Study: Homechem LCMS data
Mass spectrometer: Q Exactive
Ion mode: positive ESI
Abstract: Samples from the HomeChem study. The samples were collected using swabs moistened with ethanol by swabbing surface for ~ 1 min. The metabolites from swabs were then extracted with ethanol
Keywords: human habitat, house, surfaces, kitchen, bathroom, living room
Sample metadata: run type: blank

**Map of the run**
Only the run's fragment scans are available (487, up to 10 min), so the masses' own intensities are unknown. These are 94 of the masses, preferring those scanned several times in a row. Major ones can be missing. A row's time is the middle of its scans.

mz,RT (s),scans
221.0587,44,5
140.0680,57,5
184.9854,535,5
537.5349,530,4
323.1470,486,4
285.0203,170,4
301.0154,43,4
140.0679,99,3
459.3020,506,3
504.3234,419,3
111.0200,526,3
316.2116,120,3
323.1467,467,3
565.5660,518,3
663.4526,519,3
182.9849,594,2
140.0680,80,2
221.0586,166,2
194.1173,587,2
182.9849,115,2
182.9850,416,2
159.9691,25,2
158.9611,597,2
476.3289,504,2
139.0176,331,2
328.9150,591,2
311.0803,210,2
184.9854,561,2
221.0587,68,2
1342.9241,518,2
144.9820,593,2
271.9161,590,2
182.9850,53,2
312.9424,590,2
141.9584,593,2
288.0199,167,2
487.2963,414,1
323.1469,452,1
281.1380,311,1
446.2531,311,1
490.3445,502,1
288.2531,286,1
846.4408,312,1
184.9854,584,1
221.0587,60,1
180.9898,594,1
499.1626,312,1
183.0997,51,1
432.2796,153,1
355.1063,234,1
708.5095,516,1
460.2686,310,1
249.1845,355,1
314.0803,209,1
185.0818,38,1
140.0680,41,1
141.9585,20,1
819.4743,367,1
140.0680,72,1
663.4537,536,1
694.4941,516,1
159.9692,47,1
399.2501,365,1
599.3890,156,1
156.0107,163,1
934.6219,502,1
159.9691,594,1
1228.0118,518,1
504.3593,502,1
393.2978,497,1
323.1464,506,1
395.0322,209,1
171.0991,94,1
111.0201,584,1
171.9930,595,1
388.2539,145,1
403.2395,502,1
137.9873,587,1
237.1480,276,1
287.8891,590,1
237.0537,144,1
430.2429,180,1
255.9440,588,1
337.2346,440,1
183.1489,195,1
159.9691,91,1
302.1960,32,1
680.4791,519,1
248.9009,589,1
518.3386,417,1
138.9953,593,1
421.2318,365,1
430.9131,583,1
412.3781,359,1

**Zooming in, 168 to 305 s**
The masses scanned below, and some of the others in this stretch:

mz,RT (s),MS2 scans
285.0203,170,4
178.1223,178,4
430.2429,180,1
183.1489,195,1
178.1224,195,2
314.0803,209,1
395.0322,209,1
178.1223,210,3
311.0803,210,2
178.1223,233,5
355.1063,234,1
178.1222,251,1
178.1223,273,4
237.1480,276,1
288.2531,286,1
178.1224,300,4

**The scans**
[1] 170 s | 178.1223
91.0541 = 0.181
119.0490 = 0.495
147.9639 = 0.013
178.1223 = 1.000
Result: Ion formula C11H16NO+; adduct and structure open.

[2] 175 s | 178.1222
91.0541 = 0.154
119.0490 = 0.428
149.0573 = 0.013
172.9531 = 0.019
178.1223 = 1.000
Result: Ion formula C11H16NO+; adduct and structure open.
Structure candidates for C11H16NO [M]+, most likely first:
  (2-formylphenyl)methyl-trimethylazanium, C[N+](C)(C)Cc1ccccc1C=O (25%)
  [(E)-2-(4-hydroxyphenyl)ethenyl]-trimethylazanium, C[N+](C)(C)C=Cc1ccc(O)cc1 (6%)
  trimethyl(phenacyl)azanium, C[N+](C)(C)CC(=O)c1ccccc1 (5%)
  trimethyl-(4-methylbenzoyl)azanium, Cc1ccc(C(=O)[N+](C)(C)C)cc1 (4%)
  none of these (60%)

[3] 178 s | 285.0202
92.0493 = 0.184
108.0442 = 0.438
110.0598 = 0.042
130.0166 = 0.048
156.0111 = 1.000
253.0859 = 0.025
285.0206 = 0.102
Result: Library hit: Sulfachloropyridazine; C10H9ClN4O2S; [M+H]+; c1cc(N)ccc1S(=O)(=O)Nc1ccc(Cl)nn1. Compound class: Benzenoids > Benzene and substituted derivatives.

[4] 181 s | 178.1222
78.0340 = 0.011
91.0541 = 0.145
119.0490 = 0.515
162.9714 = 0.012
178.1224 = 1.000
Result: Ion formula C11H16NO+; adduct and structure open.

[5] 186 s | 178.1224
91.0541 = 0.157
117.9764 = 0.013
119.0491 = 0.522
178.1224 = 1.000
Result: Ion formula C11H16NO+; adduct and structure open.

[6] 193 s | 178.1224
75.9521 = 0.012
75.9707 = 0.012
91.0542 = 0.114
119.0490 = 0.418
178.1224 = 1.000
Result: Ion formula C11H16NO+; adduct and structure open.

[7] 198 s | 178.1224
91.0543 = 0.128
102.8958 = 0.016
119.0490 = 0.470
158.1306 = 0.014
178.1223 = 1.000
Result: Ion formula C11H16NO+; adduct and structure open.

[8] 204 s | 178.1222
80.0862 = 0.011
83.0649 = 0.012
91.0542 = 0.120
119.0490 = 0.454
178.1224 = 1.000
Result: Ion formula C11H16NO+; adduct and structure open.

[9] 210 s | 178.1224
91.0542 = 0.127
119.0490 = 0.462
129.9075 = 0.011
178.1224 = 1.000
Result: Ion formula C11H16NO+; adduct and structure open.

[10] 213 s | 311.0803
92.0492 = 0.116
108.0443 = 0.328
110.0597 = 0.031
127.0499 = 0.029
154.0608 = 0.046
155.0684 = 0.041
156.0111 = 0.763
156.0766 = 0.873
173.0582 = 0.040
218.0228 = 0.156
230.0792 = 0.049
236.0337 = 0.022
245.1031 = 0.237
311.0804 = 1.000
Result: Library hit: Sulfadimethoxine; C12H14N4O4S; [M+H]+; COc1cc(NS(=O)(=O)c2ccc(N)cc2)nc(OC)n1. Class: Benzene and substituted derivatives.

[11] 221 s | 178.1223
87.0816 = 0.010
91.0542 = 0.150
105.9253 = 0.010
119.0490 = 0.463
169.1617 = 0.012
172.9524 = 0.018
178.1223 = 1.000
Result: Ion formula C11H16NO+; adduct and structure open.

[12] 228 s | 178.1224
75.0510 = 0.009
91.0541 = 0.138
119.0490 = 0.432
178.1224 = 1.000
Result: Ion formula C11H16NO+; adduct and structure open.

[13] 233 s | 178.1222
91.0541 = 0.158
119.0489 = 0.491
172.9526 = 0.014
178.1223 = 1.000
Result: Ion formula C11H16NO+; adduct and structure open.
Structure candidates for C11H16NO [M]+, most likely first:
  (2-formylphenyl)methyl-trimethylazanium, C[N+](C)(C)Cc1ccccc1C=O (25%)
  [(E)-2-(4-hydroxyphenyl)ethenyl]-trimethylazanium, C[N+](C)(C)C=Cc1ccc(O)cc1 (6%)
  trimethyl(phenacyl)azanium, C[N+](C)(C)CC(=O)c1ccccc1 (5%)
  trimethyl-(4-methylbenzoyl)azanium, Cc1ccc(C(=O)[N+](C)(C)C)cc1 (4%)
  none of these (60%)

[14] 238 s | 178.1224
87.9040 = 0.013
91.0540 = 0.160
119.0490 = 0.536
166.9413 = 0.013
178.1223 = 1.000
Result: Ion formula C11H16NO+; adduct and structure open.

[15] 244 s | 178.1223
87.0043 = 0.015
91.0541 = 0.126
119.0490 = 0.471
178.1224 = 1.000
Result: Ion formula C11H16NO+; adduct and structure open.

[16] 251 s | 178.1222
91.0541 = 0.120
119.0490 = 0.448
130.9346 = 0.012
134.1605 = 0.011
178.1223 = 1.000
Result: Ion formula C11H16NO+; adduct and structure open.

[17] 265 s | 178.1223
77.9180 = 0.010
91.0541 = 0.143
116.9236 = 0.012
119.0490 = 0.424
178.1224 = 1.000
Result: Ion formula C11H16NO+; adduct and structure open.

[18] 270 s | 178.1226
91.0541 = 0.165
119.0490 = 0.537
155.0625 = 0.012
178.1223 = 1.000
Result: Ion formula C11H16NO+; adduct and structure open.

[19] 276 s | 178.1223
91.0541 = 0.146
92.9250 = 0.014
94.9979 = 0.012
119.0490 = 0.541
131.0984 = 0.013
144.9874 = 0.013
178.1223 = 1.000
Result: Ion formula C11H16NO+; adduct and structure open.

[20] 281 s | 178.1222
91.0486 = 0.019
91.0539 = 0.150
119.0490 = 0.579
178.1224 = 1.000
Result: Ion formula C11H16NO+; adduct and structure open.

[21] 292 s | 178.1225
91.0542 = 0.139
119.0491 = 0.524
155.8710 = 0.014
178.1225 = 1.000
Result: Ion formula C11H16NO+; adduct and structure open.

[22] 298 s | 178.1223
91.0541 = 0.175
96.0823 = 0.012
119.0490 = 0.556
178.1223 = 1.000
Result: Ion formula C11H16NO+; adduct and structure open.

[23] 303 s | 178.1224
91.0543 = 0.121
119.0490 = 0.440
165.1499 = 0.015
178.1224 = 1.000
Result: Ion formula C11H16NO+; adduct and structure open.

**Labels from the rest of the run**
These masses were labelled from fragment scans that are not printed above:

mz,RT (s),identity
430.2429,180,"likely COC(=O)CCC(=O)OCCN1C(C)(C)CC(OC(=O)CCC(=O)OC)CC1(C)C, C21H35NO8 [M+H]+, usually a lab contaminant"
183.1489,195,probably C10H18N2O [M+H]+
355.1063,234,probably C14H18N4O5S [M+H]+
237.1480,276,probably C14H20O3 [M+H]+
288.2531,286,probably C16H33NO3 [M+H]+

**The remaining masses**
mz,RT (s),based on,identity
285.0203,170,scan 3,"putatively Sulfachloropyridazine, C10H9ClN4O2S [M+H]+, often an added standard"
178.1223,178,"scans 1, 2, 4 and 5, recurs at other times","C11H16NO+ (perhaps background, or a peak's tail)"
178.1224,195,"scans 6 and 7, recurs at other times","C11H16NO+ (perhaps background, or a peak's tail)"
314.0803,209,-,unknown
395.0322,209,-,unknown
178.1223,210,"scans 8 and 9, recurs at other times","C11H16NO+ (perhaps background, or a peak's tail)"
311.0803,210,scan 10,"putatively Sulfadimethoxine, C12H14N4O4S [M+H]+, often an added standard"
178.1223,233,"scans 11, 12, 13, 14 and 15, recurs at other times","C11H16NO+ (perhaps background, or a peak's tail)"
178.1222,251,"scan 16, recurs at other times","C11H16NO+ (perhaps background, or a peak's tail)"
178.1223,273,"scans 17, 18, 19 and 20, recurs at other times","C11H16NO+ (perhaps background, or a peak's tail)"
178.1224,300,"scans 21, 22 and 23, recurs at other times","C11H16NO+ (perhaps background, or a peak's tail)"